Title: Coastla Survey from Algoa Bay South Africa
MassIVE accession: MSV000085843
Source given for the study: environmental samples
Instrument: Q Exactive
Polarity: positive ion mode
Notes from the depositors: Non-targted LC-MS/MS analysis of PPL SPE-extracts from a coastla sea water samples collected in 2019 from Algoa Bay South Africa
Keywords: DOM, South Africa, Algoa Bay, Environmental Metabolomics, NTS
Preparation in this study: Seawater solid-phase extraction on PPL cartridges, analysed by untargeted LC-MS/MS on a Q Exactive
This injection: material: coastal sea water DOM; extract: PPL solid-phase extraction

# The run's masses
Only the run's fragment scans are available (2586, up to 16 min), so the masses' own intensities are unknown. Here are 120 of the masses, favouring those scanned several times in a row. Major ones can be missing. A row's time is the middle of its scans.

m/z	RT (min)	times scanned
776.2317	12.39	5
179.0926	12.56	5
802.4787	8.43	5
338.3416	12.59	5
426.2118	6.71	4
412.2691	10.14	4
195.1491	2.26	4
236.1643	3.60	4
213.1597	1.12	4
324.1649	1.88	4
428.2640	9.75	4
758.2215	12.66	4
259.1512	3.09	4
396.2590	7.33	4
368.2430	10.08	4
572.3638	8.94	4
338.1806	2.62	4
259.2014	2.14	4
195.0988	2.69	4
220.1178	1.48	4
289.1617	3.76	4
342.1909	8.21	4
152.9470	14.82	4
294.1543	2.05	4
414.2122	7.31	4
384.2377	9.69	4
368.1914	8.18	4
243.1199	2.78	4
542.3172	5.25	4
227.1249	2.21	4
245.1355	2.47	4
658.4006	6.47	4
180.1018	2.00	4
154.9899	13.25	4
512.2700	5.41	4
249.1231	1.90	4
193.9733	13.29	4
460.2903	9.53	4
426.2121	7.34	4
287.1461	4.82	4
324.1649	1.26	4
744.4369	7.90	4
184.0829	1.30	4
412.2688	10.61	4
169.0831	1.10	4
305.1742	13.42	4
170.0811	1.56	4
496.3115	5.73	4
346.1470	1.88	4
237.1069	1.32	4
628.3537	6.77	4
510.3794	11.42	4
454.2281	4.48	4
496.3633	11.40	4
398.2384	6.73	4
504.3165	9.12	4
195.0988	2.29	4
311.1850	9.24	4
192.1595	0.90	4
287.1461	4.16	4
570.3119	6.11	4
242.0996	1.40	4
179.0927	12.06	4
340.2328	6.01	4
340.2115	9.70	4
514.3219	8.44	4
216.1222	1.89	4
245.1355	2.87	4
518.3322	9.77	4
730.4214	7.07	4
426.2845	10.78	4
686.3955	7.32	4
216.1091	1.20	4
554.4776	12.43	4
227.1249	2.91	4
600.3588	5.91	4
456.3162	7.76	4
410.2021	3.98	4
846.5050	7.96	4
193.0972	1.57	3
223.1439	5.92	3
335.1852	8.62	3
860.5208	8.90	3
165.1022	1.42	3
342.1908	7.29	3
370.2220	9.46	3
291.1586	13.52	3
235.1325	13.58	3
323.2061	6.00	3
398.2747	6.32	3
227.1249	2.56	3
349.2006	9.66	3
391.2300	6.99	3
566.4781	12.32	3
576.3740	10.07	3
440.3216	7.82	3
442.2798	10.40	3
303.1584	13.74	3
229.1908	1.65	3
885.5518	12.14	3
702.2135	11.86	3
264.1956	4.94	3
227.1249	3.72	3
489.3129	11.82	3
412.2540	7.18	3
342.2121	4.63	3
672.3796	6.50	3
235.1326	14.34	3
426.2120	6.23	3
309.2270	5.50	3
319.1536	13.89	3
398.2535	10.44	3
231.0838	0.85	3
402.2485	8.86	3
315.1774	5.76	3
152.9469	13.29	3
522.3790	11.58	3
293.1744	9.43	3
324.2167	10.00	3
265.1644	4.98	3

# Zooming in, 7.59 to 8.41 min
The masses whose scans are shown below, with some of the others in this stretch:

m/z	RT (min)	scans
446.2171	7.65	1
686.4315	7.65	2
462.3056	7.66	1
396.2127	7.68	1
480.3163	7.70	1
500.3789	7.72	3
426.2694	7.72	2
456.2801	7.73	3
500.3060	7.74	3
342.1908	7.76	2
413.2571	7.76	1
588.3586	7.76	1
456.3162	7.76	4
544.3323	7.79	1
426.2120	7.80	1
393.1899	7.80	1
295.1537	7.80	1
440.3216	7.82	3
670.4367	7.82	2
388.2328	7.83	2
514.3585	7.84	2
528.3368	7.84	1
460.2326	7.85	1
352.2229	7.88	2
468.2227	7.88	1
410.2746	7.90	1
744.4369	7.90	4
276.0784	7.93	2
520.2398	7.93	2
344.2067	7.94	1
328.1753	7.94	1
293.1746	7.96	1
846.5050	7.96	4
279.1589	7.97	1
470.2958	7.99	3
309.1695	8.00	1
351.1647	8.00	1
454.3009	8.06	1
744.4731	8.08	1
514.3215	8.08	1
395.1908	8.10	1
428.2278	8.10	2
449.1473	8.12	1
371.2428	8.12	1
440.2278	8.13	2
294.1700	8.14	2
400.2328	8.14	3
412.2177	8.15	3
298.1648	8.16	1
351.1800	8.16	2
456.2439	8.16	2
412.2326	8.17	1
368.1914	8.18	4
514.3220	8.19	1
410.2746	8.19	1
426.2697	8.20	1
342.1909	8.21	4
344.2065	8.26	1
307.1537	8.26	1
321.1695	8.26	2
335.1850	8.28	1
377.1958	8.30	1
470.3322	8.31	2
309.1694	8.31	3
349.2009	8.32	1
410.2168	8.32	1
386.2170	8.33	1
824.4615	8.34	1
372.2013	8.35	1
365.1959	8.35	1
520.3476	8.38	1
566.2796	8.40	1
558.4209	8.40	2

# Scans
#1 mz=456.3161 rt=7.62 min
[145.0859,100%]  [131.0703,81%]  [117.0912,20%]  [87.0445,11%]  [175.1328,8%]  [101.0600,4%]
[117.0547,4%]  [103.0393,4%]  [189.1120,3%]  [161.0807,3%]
C21H46NO9+; most likely C21H42O9 as [M+NH4]+. No structure assigned. Estimated probability 0.98.
Fragment ions:
- m/z 175.1328 C9H19O3+
- m/z 145.0859 C7H13O3+
- m/z 131.0703 C6H11O3+
- m/z 117.0912 C6H13O2+
- m/z 117.0547 C5H9O3+
- m/z 101.0600 C5H9O2+
- m/z 87.0445 C4H7O2+

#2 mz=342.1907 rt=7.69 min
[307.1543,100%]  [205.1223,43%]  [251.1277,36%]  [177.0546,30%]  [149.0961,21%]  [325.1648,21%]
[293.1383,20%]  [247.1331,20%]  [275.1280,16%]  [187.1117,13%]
C17H28NO6+; most likely C17H24O6 as [M+NH4]+. No structure assigned. Estimated probability 0.99.
Fragment ions:
- m/z 325.1648 C17H25O6+ (NH3 lost)
- m/z 307.1543 C17H23O5+ (H2O + NH3 lost)
- m/z 293.1383 C16H21O5+
- m/z 275.1280 C16H19O4+
- m/z 251.1277 C14H19O4+ (C3H9NO2 lost)
- m/z 247.1331 C15H19O3+
- m/z 205.1223 C13H17O2+
- m/z 187.1117 C13H15O+
- m/z 177.0546 C10H9O3+
- m/z 149.0961 C10H13O+

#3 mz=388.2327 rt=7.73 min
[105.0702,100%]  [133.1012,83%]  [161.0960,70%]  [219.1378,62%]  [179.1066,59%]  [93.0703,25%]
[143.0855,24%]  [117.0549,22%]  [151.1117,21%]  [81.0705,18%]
C19H34NO7+; most likely C19H30O7 as [M+NH4]+. No structure assigned. Estimated probability 0.96.
Fragment ions:
- m/z 179.1066 C11H15O2+
- m/z 161.0960 C11H13O+
- m/z 151.1117 C10H15O+
- m/z 143.0855 C11H11+
- m/z 133.1012 C10H13+
- m/z 117.0549 C5H9O3+
- m/z 105.0702 C8H9+
- m/z 93.0703 C7H9+
- m/z 81.0705 C6H9+

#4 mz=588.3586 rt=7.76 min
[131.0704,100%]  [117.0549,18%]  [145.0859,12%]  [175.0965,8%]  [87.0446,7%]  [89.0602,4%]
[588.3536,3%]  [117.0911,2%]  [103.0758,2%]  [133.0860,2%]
C26H54NO13+; most likely C26H50O13 as [M+NH4]+. No structure assigned. Estimated probability 0.99.
Fragment ions:
- m/z 588.3536 C26H54NO13+ precursor
- m/z 175.0965 C8H15O4+
- m/z 145.0859 C7H13O3+
- m/z 131.0704 C6H11O3+
- m/z 117.0549 C5H9O3+
- m/z 87.0446 C4H7O2+
Possible structures for C26H50O13 [M+NH4]+ (probability):
- CCOC(=O)CCOCCOCCOCCOCCOCCOCCOCCOCCOCCC(=O)OCC: 13%
- COC(=O)CCOCCOCCOCCOCCOCCOCCOCCOCCOCC(=O)OC(C)(C)C: 9%
- not listed: 78%

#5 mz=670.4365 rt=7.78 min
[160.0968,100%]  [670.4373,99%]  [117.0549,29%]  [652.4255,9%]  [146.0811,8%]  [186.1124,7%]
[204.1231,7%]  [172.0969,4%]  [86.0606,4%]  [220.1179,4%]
Formula candidates: C32H64NO13+ 0.60; C36H66NO6P2+ 0.38. Assuming C32H64NO13+: assigned product ions: 220.1179 C9H18NO5+, 204.1231 C9H18NO4+, 186.1124 C9H16NO3+, 172.0969 C8H14NO3+, 160.0968 C7H14NO3+, 146.0811 C6H12NO3+, 117.0549 C5H9O3+, 86.0606 C4H8NO+. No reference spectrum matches.

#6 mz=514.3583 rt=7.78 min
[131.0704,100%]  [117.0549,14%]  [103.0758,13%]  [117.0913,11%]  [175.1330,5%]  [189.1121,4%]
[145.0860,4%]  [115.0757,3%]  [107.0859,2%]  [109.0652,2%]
C24H52NO10+; most likely C24H48O10 as [M+NH4]+. No structure assigned. Estimated probability 0.96.
Fragment ions:
- m/z 175.1330 C9H19O3+
- m/z 131.0704 C6H11O3+
- m/z 117.0913 C6H13O2+
- m/z 117.0549 C5H9O3+
- m/z 103.0758 C5H11O2+
Possible structures for C24H48O10 [M+NH4]+ (probability):
- CC(O)COC(C)COC(C)COC(C)COC(C)COC(C)COC(C)COC(C)C(=O)O (in silico): 13%
- CC(O)COC(C)COC(C)COC(C)COC(C)COC(C)COC(C)COCCC(=O)O: 10%
- CC(O)COC(C)COC(C)COC(C)C(=O)OC(C)COC(C)COC(C)COC(C)CO: 4%
- not listed: 73%

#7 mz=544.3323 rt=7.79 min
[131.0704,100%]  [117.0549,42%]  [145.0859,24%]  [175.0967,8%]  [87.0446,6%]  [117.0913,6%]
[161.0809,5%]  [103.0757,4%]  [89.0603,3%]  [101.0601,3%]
C24H50NO12+; most likely C24H46O12 as [M+NH4]+. No structure assigned. Estimated probability 0.99.
Fragment ions:
- m/z 175.0967 C8H15O4+
- m/z 161.0809 C7H13O4+
- m/z 145.0859 C7H13O3+
- m/z 131.0704 C6H11O3+
- m/z 117.0913 C6H13O2+
- m/z 117.0549 C5H9O3+
- m/z 87.0446 C4H7O2+

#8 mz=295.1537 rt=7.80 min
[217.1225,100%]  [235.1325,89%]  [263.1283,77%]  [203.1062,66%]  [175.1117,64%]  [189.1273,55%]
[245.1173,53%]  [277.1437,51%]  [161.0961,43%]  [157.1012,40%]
C16H23O5+; most likely C16H22O5 as [M+H]+. No structure assigned. Estimated probability 0.86.
Fragment ions:
- m/z 277.1437 C16H21O4+ (H2O lost)
- m/z 263.1283 C15H19O4+ (CH4O lost)
- m/z 245.1173 C15H17O3+
- m/z 235.1325 C14H19O3+ (C2H4O2 lost)
- m/z 217.1225 C14H17O2+ (C2H6O3 lost)
- m/z 203.1062 C13H15O2+ (C3H8O3 lost)
- m/z 189.1273 C13H17O+
- m/z 175.1117 C12H15O+
- m/z 161.0961 C11H13O+
- m/z 157.1012 C12H13+

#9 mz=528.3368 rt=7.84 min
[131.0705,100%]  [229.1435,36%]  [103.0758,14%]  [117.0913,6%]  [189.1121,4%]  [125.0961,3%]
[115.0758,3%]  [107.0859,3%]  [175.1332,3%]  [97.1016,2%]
C24H50NO11+; most likely C24H46O11 as [M+NH4]+. No structure assigned. Estimated probability 0.86.
Fragment ions:
- m/z 229.1435 C12H21O4+
- m/z 131.0705 C6H11O3+
- m/z 117.0913 C6H13O2+
- m/z 103.0758 C5H11O2+

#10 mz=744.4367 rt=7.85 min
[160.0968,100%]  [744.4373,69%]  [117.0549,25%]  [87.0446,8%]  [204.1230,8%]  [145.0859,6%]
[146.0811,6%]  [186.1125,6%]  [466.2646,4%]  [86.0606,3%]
The ion is best explained as C34H66NO16+.
Fragment ions:
- m/z 744.4373 C34H66NO16+ precursor
- m/z 466.2646 C21H40NO10+
- m/z 204.1230 C9H18NO4+
- m/z 186.1125 C9H16NO3+
- m/z 160.0968 C7H14NO3+
- m/z 146.0811 C6H12NO3+
- m/z 145.0859 C7H13O3+
- m/z 117.0549 C5H9O3+
- m/z 87.0446 C4H7O2+

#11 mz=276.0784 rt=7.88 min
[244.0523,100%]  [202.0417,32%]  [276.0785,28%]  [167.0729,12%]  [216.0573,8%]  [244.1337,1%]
C15H15ClNO2+; most likely C15H14ClNO2 as [M+H]+. No structure assigned. Estimated probability 0.99.
Fragment ions:
- m/z 276.0785 C15H15ClNO2+ precursor
- m/z 244.0523 C14H11ClNO+ (CH4O lost)
- m/z 216.0573 C13H11ClN+ (C2H4O2 lost)
- m/z 202.0417 C12H9ClN+ (C3H6O2 lost)
- m/z 167.0729 C12H9N+•
Possible structures for C15H14ClNO2 [M+H]+ (probability):
- methyl 3-(4-chlorophenyl)-3-pyridin-2-ylpropanoate, COC(=O)CC(c1ccc(Cl)cc1)c1ccccn1 (in silico): 20%
- not listed: 80%

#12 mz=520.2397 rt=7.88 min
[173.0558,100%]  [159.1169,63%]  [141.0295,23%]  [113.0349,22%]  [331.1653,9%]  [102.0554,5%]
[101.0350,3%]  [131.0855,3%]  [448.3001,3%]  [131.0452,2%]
Low-mass fragments fit 173.0558 C6H9N2O4+, 159.1169 C12H15+, 141.0295 C5H5N2O3+, 113.0349 C4H5N2O2+. Formula candidates: C24H34N5O8+ 0.25. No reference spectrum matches.

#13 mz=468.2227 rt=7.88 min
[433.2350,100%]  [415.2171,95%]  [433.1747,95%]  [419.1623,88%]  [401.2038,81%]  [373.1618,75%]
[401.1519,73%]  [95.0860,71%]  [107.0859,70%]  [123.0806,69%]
The ion is C23H34NO9+. Estimated probability 1.00.
Fragment ions:
- m/z 401.2038 C19H31NO8+•
- m/z 123.0806 C8H11O+
- m/z 107.0859 C8H11+
- m/z 95.0860 C7H11+

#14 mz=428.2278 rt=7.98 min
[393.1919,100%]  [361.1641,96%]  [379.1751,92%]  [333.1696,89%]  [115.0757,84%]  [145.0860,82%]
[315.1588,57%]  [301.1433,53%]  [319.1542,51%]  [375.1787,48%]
C21H34NO8+; most likely C21H30O8 as [M+NH4]+. No structure assigned. Estimated probability 0.95.
Fragment ions:
- m/z 393.1919 C21H29O7+ (H2O + NH3 lost)
- m/z 379.1751 C20H27O7+
- m/z 361.1641 C20H25O6+
- m/z 333.1696 C19H25O5+
- m/z 319.1542 C18H23O5+
- m/z 315.1588 C19H23O4+
- m/z 301.1433 C18H21O4+
- m/z 145.0860 C7H13O3+
- m/z 115.0757 C6H11O2+

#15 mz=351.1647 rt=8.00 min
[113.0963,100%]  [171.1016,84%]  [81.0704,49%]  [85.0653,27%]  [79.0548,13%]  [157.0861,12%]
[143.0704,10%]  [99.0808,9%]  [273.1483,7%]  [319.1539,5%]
The ion is C15H27O9+. This ion alone may not settle the call. Estimated probability 0.91.
Fragment ions:
- m/z 171.1016 C9H15O3+
- m/z 157.0861 C8H13O3+
- m/z 143.0704 C7H11O3+
- m/z 113.0963 C7H13O+
- m/z 99.0808 C6H11O+
- m/z 85.0653 C5H9O+
- m/z 81.0704 C6H9+
- m/z 79.0548 C6H7+

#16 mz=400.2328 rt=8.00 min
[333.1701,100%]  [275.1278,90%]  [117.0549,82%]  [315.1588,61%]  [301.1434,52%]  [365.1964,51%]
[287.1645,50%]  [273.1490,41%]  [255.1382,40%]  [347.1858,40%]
C20H34NO7+; most likely C20H30O7 as [M+NH4]+. No structure assigned. Estimated probability 0.97.
Fragment ions:
- m/z 365.1964 C20H29O6+ (H2O + NH3 lost)
- m/z 347.1858 C20H27O5+ (2 H2O + NH3 lost)
- m/z 333.1701 C19H25O5+
- m/z 315.1588 C19H23O4+
- m/z 301.1434 C18H21O4+
- m/z 287.1645 C18H23O3+
- m/z 273.1490 C17H21O3+
- m/z 255.1382 C17H19O2+
- m/z 117.0549 C5H9O3+

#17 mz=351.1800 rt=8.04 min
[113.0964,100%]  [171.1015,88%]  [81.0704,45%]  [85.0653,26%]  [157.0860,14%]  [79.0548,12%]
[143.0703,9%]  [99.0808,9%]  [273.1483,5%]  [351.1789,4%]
The ion is C19H27O6+. Estimated probability 0.99.
Fragment ions:
- m/z 351.1789 C19H27O6+ precursor
- m/z 273.1483 C17H21O3+ (C2H6O3 lost)
- m/z 171.1015 C9H15O3+
- m/z 157.0860 C8H13O3+
- m/z 143.0703 C7H11O3+
- m/z 113.0964 C7H13O+
- m/z 99.0808 C6H11O+
- m/z 85.0653 C5H9O+
- m/z 81.0704 C6H9+
- m/z 79.0548 C6H7+

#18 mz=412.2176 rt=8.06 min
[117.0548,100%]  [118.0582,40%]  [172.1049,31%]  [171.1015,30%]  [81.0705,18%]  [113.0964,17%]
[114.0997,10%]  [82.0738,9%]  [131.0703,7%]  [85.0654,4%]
C17H34NO10+; most likely C17H30O10 as [M+NH4]+. No structure assigned. Estimated probability 0.83.
Fragment ions:
- m/z 171.1015 C9H15O3+
- m/z 131.0703 C6H11O3+
- m/z 117.0548 C5H9O3+
- m/z 113.0964 C7H13O+
- m/z 85.0654 C5H9O+
- m/z 81.0705 C6H9+

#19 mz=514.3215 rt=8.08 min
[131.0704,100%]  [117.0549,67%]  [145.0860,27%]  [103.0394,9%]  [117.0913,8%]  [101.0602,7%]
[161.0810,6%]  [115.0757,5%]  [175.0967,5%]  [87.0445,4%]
C23H48NO11+; most likely C23H44O11 as [M+NH4]+. No structure assigned. Estimated probability 0.94.
Fragment ions:
- m/z 175.0967 C8H15O4+
- m/z 161.0810 C7H13O4+
- m/z 145.0860 C7H13O3+
- m/z 131.0704 C6H11O3+
- m/z 117.0913 C6H13O2+
- m/z 117.0549 C5H9O3+
- m/z 115.0757 C6H11O2+
- m/z 103.0394 C4H7O3+
- m/z 101.0602 C5H9O2+
- m/z 87.0445 C4H7O2+
Possible structures for C23H44O11 [M+NH4]+ (probability):
- C=COCCOCCOCCOCCOCCOCCOCCOCCOCCC(=O)OCC: 17%
- C=CCOCCOCCOCCOCCOCCOCCOCCOCCOCCC(=O)OC: 4%
- not listed: 79%

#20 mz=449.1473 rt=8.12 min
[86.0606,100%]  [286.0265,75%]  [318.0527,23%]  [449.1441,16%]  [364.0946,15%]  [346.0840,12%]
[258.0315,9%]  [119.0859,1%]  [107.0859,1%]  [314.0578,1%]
C22H26ClN2O6+; most likely C22H25ClN2O6 as [M+H]+. No structure assigned. Estimated probability 0.97.
Fragment ions:
- m/z 449.1441 C22H26ClN2O6+ precursor
- m/z 364.0946 C18H19ClNO5+ (C4H7NO lost)
- m/z 346.0840 C18H17ClNO4+
- m/z 318.0527 C16H13ClNO4+
- m/z 286.0265 C15H9ClNO3+
- m/z 258.0315 C14H9ClNO2+
- m/z 86.0606 C4H8NO+
Possible structures for C22H25ClN2O6 [M+H]+ (probability):
- CCOC(=O)c1c(COCCNC(C)=O)nc(C)c(C(=O)OC)c1-c1ccccc1Cl (in silico): 20%
- not listed: 80%

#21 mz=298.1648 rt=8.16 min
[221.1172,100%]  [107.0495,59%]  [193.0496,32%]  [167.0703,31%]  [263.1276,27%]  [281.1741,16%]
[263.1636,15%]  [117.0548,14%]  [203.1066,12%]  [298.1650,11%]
C15H24NO5+; most likely C15H20O5 as [M+NH4]+. No structure assigned. Estimated probability 0.98.
Fragment ions:
- m/z 298.1650 C15H24NO5+ precursor
- m/z 263.1276 C15H19O4+ (H2O + NH3 lost)
- m/z 221.1172 C13H17O3+ (C2H7NO2 lost)
- m/z 203.1066 C13H15O2+
- m/z 167.0703 C9H11O3+
- m/z 117.0548 C5H9O3+
- m/z 107.0495 C7H7O+

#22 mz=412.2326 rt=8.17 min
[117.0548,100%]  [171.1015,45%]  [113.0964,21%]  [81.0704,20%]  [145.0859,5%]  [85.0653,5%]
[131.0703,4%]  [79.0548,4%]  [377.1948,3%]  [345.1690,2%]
Ion formula probably C21H34NO7+. This scan alone may not settle the call. Estimated probability 0.67.
Fragment ions:
- m/z 171.1015 C9H15O3+
- m/z 145.0859 C7H13O3+
- m/z 131.0703 C6H11O3+
- m/z 117.0548 C5H9O3+
- m/z 113.0964 C7H13O+
- m/z 85.0653 C5H9O+
- m/z 81.0704 C6H9+

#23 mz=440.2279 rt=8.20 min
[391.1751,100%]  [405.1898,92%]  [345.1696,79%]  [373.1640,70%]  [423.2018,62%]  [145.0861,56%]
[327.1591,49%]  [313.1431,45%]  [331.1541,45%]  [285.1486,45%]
C22H34NO8+; most likely C22H30O8 as [M+NH4]+. No structure assigned. Estimated probability 0.96.
Fragment ions:
- m/z 423.2018 C22H31O8+ (NH3 lost)
- m/z 391.1751 C21H27O7+
- m/z 373.1640 C21H25O6+
- m/z 345.1696 C20H25O5+
- m/z 331.1541 C19H23O5+
- m/z 327.1591 C20H23O4+
- m/z 313.1431 C19H21O4+
- m/z 145.0861 C7H13O3+

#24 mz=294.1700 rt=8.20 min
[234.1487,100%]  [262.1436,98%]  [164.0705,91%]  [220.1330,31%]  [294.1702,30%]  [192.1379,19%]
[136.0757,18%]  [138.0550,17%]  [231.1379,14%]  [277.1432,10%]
The ion is C16H24NO4+. Estimated probability 1.00.
Fragment ions:
- m/z 294.1702 C16H24NO4+ precursor
- m/z 277.1432 C16H21O4+ (NH3 lost)
- m/z 262.1436 C15H20NO3+ (CH4O lost)
- m/z 234.1487 C14H20NO2+ (C2H4O2 lost)
- m/z 231.1379 C15H19O2+ (CH5NO2 lost)
- m/z 220.1330 C13H18NO2+ (C3H6O2 lost)
- m/z 192.1379 C12H18NO+
- m/z 164.0705 C9H10NO2+
- m/z 138.0550 C7H8NO2+
- m/z 136.0757 C8H10NO+

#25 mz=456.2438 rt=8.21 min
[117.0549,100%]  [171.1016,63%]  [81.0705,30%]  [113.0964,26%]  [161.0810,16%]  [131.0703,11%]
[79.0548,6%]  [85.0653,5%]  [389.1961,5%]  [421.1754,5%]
C19H38NO11+; most likely C19H34O11 as [M+NH4]+. No structure assigned. Estimated probability 0.85.
Fragment ions:
- m/z 171.1016 C9H15O3+
- m/z 161.0810 C7H13O4+
- m/z 131.0703 C6H11O3+
- m/z 117.0549 C5H9O3+
- m/z 113.0964 C7H13O+
- m/z 85.0653 C5H9O+
- m/z 81.0705 C6H9+
- m/z 79.0548 C6H7+

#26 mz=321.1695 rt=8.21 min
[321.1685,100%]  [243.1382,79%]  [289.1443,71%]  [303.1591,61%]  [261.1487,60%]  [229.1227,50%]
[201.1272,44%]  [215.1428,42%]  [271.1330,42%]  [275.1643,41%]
The ion is C18H25O5+. Estimated probability 1.00.
Fragment ions:
- m/z 321.1685 C18H25O5+ precursor
- m/z 303.1591 C18H23O4+ (H2O lost)
- m/z 289.1443 C17H21O4+ (CH4O lost)
- m/z 275.1643 C17H23O3+ (CH2O2 lost)
- m/z 271.1330 C17H19O3+
- m/z 261.1487 C16H21O3+ (C2H4O2 lost)
- m/z 243.1382 C16H19O2+ (C2H6O3 lost)
- m/z 229.1227 C15H17O2+ (C3H8O3 lost)
- m/z 215.1428 C15H19O+
- m/z 201.1272 C14H17O+

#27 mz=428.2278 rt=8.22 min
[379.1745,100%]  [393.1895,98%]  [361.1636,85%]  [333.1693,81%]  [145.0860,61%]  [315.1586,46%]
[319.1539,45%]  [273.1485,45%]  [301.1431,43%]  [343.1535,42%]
C21H34NO8+; most likely C21H30O8 as [M+NH4]+. No structure assigned. Estimated probability 0.96.
Fragment ions:
- m/z 379.1745 C20H27O7+
- m/z 343.1535 C20H23O5+
- m/z 333.1693 C19H25O5+
- m/z 319.1539 C18H23O5+
- m/z 315.1586 C19H23O4+
- m/z 301.1431 C18H21O4+
- m/z 145.0860 C7H13O3+

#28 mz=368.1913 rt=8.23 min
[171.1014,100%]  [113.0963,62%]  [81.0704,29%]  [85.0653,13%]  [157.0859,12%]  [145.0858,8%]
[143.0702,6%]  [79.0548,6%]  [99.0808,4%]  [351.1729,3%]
C15H30NO9+; most likely C15H26O9 as [M+NH4]+. No structure assigned. Estimated probability 0.88.
Fragment ions:
- m/z 171.1014 C9H15O3+
- m/z 157.0859 C8H13O3+
- m/z 145.0858 C7H13O3+
- m/z 143.0702 C7H11O3+
- m/z 113.0963 C7H13O+
- m/z 99.0808 C6H11O+
- m/z 85.0653 C5H9O+
- m/z 81.0704 C6H9+
- m/z 79.0548 C6H7+
Possible structures for C15H26O9 [M+NH4]+ (probability):
- 2,2-bis(ethoxycarbonyloxymethyl)butyl ethyl carbonate, CCOC(=O)OCC(CC)(COC(=O)OCC)COC(=O)OCC: 15%
- not listed: 85%

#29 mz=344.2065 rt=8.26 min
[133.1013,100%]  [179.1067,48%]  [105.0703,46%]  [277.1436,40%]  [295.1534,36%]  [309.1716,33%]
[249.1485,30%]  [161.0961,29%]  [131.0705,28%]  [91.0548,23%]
C17H30NO6+; most likely C17H26O6 as [M+NH4]+. No structure assigned. Estimated probability 0.98.
Fragment ions:
- m/z 295.1534 C16H23O5+
- m/z 277.1436 C16H21O4+
- m/z 249.1485 C15H21O3+
- m/z 179.1067 C11H15O2+
- m/z 161.0961 C11H13O+
- m/z 133.1013 C10H13+
- m/z 131.0705 C6H11O3+
- m/z 105.0703 C8H9+
- m/z 91.0548 C7H7+

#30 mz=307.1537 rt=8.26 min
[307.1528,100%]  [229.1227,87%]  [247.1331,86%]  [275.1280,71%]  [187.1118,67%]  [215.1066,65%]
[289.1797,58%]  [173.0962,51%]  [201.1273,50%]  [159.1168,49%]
The ion is C17H23O5+. Estimated probability 1.00.
Fragment ions:
- m/z 307.1528 C17H23O5+ precursor
- m/z 275.1280 C16H19O4+ (CH4O lost)
- m/z 247.1331 C15H19O3+ (C2H4O2 lost)
- m/z 229.1227 C15H17O2+ (C2H6O3 lost)
- m/z 215.1066 C14H15O2+ (C3H8O3 lost)
- m/z 201.1273 C14H17O+
- m/z 187.1118 C13H15O+
- m/z 173.0962 C12H13O+
- m/z 159.1168 C12H15+

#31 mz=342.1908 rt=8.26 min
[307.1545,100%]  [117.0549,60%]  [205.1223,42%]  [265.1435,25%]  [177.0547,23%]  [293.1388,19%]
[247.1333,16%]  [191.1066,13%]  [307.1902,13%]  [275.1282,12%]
C17H28NO6+; most likely C17H24O6 as [M+NH4]+. No structure assigned. Estimated probability 0.99.
Fragment ions:
- m/z 307.1545 C17H23O5+ (H2O + NH3 lost)
- m/z 293.1388 C16H21O5+
- m/z 275.1282 C16H19O4+
- m/z 265.1435 C15H21O4+ (C2H7NO2 lost)
- m/z 247.1333 C15H19O3+
- m/z 205.1223 C13H17O2+
- m/z 191.1066 C12H15O2+
- m/z 177.0547 C10H9O3+
- m/z 117.0549 C5H9O3+

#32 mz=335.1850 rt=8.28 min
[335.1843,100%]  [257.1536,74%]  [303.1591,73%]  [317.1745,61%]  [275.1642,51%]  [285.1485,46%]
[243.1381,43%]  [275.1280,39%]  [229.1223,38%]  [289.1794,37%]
The ion is C19H27O5+. Estimated probability 1.00.
Fragment ions:
- m/z 335.1843 C19H27O5+ precursor
- m/z 317.1745 C19H25O4+ (H2O lost)
- m/z 303.1591 C18H23O4+ (CH4O lost)
- m/z 289.1794 C18H25O3+ (CH2O2 lost)
- m/z 285.1485 C18H21O3+
- m/z 275.1642 C17H23O3+ (C2H4O2 lost)
- m/z 275.1280 C16H19O4+ (C3H8O lost)
- m/z 257.1536 C17H21O2+ (C2H6O3 lost)
- m/z 243.1381 C16H19O2+ (C3H8O3 lost)
- m/z 229.1223 C15H17O2+

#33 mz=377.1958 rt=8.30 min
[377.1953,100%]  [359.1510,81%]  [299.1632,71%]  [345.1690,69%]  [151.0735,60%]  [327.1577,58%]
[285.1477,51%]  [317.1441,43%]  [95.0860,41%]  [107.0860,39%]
C21H29O6+; most likely C21H28O6 as [M+H]+. No structure assigned. Estimated probability 0.83.
Fragment ions:
- m/z 377.1953 C21H29O6+ precursor
- m/z 107.0860 C8H11+
- m/z 95.0860 C7H11+
Possible structures for C21H28O6 [M+H]+ (probability):
- COC1=C(C)C2CC(=O)OC3CC4C(C)CC(=O)C(O)C4(C)C(C1=O)C32C: 16%
- not listed: 84%

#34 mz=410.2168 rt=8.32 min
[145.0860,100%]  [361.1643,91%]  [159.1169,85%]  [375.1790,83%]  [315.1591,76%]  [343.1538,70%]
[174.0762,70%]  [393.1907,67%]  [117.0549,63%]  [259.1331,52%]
Ion formula probably C21H32NO7+. Estimated probability 0.81.
Fragment ions:
- m/z 393.1907 C21H29O7+ (NH3 lost)
- m/z 361.1643 C20H25O6+
- m/z 343.1538 C20H23O5+
- m/z 315.1591 C19H23O4+
- m/z 259.1331 C16H19O3+
- m/z 174.0762 C7H12NO4+
- m/z 159.1169 C12H15+
- m/z 145.0860 C7H13O3+
- m/z 117.0549 C5H9O3+

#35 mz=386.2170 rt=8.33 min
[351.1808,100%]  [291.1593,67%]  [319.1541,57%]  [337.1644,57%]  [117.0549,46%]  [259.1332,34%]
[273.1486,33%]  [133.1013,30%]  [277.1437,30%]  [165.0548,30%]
C19H32NO7+; most likely C19H28O7 as [M+NH4]+. No structure assigned. Estimated probability 0.99.
Fragment ions:
- m/z 351.1808 C19H27O6+ (H2O + NH3 lost)
- m/z 337.1644 C18H25O6+
- m/z 319.1541 C18H23O5+
- m/z 291.1593 C17H23O4+
- m/z 277.1437 C16H21O4+
- m/z 273.1486 C17H21O3+
- m/z 259.1332 C16H19O3+
- m/z 165.0548 C9H9O3+
- m/z 133.1013 C10H13+
- m/z 117.0549 C5H9O3+

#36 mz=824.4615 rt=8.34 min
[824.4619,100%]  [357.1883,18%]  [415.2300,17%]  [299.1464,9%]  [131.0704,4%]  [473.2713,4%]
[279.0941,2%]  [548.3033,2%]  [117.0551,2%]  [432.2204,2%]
Low-mass fragments fit 131.0704 C6H11O3+, 117.0551 C5H9O3+. Formula: undetermined. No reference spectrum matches.

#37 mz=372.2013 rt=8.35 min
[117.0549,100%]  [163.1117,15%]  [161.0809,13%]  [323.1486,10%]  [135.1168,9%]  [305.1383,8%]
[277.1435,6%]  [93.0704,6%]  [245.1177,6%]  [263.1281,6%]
Ion formula probably C18H30NO7+. Estimated probability 0.69.
Fragment ions:
- m/z 323.1486 C17H23O6+
- m/z 305.1383 C17H21O5+
- m/z 277.1435 C16H21O4+
- m/z 263.1281 C15H19O4+
- m/z 245.1177 C15H17O3+
- m/z 163.1117 C11H15O+
- m/z 161.0809 C7H13O4+
- m/z 135.1168 C10H15+
- m/z 117.0549 C5H9O3+
- m/z 93.0704 C7H9+

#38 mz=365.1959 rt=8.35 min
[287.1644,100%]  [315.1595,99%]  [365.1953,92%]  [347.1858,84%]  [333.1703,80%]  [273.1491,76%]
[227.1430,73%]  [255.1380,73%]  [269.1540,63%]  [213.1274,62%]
C20H29O6+; most likely C20H28O6 as [M+H]+. No structure assigned. Estimated probability 0.88.
Fragment ions:
- m/z 365.1953 C20H29O6+ precursor
- m/z 347.1858 C20H27O5+ (H2O lost)
- m/z 333.1703 C19H25O5+ (CH4O lost)
- m/z 315.1595 C19H23O4+
- m/z 287.1644 C18H23O3+ (C2H6O3 lost)
- m/z 273.1491 C17H21O3+ (C3H8O3 lost)
- m/z 269.1540 C18H21O2+
- m/z 255.1380 C17H19O2+
- m/z 227.1430 C16H19O+
- m/z 213.1274 C15H17O+

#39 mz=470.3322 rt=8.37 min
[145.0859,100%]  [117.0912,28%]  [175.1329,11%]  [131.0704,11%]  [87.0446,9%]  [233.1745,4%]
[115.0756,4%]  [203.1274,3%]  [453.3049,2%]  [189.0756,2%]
C22H48NO9+; most likely C22H44O9 as [M+NH4]+. No structure assigned. Estimated probability 0.85.
Fragment ions:
- m/z 233.1745 C12H25O4+
- m/z 175.1329 C9H19O3+
- m/z 145.0859 C7H13O3+
- m/z 131.0704 C6H11O3+
- m/z 117.0912 C6H13O2+
- m/z 87.0446 C4H7O2+

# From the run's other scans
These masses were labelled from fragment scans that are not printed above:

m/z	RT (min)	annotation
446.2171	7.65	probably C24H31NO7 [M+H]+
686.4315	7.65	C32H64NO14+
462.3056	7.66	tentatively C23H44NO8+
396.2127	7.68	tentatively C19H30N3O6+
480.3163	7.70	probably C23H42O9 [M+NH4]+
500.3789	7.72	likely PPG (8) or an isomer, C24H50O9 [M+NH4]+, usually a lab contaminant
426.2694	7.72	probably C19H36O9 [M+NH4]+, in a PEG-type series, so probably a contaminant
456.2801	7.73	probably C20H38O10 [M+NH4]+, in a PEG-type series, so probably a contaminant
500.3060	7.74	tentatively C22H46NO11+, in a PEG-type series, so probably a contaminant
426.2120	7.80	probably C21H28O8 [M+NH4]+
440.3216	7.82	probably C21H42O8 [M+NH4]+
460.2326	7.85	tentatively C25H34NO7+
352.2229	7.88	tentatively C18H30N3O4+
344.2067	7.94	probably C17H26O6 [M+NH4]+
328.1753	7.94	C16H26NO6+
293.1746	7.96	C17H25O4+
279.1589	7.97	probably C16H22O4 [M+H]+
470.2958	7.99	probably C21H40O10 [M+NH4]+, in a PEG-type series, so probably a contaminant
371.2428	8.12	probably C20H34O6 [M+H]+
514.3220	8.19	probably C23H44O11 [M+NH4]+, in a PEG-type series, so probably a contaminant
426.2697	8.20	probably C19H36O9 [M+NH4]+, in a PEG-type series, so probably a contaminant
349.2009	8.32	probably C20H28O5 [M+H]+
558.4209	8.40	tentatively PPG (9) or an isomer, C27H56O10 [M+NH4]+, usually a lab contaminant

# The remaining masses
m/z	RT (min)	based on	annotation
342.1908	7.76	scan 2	probably C17H24O6 [M+NH4]+
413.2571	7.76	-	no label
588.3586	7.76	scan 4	probably C26H50O13 [M+NH4]+, in a PEG-type series, so probably a contaminant
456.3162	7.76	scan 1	probably C21H42O9 [M+NH4]+
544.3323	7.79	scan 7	probably C24H46O12 [M+NH4]+, in a PEG-type series, so probably a contaminant
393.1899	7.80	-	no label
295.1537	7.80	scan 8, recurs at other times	probably C16H22O5 [M+H]+ (perhaps background, or a peak's tail)
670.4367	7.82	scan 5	no label
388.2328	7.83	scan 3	probably C19H30O7 [M+NH4]+
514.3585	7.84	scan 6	probably C24H48O10 [M+NH4]+
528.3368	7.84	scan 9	probably C24H46O11 [M+NH4]+
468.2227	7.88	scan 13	C23H34NO9+
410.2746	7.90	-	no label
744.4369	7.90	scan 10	C34H66NO16+
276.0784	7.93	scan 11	probably C15H14ClNO2 [M+H]+
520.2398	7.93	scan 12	no label
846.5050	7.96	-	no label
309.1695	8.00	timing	probably [M+H-H2O]+ of the molecule that gives 344.2067 (C17H26O6)
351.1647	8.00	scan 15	probably C15H27O9+
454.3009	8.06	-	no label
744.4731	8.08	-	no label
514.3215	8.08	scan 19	probably C23H44O11 [M+NH4]+, in a PEG-type series, so probably a contaminant
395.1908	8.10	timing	probably [M+H]+ of the molecule that gives 412.2177 (C17H30O10)
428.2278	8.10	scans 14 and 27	probably C21H30O8 [M+NH4]+
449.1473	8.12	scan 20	probably C22H25ClN2O6 [M+H]+
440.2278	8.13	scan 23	probably C22H30O8 [M+NH4]+
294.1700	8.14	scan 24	C16H24NO4+
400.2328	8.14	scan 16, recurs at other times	probably C20H30O7 [M+NH4]+ (perhaps background, or a peak's tail)
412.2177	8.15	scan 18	probably C17H30O10 [M+NH4]+
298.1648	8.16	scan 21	probably C15H20O5 [M+NH4]+
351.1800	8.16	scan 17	C19H27O6+
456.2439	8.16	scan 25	probably C19H34O11 [M+NH4]+
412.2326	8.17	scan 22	tentatively C21H34NO7+
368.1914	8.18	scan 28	probably C15H26O9 [M+NH4]+
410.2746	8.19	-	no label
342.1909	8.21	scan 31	probably C17H24O6 [M+NH4]+
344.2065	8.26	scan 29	probably C17H26O6 [M+NH4]+
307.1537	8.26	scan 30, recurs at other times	C17H23O5+ (perhaps background, or a peak's tail)
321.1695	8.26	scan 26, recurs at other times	C18H25O5+ (perhaps background, or a peak's tail)
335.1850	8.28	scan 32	C19H27O5+
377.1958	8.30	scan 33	probably C21H28O6 [M+H]+
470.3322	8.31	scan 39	probably C22H44O9 [M+NH4]+
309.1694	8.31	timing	probably [M+H-H2O]+ of the molecule that gives 344.2065 (C17H26O6)
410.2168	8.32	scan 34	tentatively C21H32NO7+
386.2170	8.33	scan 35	probably C19H28O7 [M+NH4]+
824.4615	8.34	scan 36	no label
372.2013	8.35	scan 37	tentatively C18H30NO7+
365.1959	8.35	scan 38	probably C20H28O6 [M+H]+
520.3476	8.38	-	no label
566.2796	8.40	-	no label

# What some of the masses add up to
- At 7.94 min, 2 masses probably come from one molecule, C17H26O6: 344.2067 [M+NH4]+ and 309.1695 [M+H-H2O]+.
- At 8.15 min, 2 masses probably come from one molecule, C17H30O10: 412.2177 [M+NH4]+ and 395.1908 [M+H]+.
- At 8.26 min, 2 masses probably come from one molecule, C17H26O6: 344.2065 [M+NH4]+ and 309.1694 [M+H-H2O]+.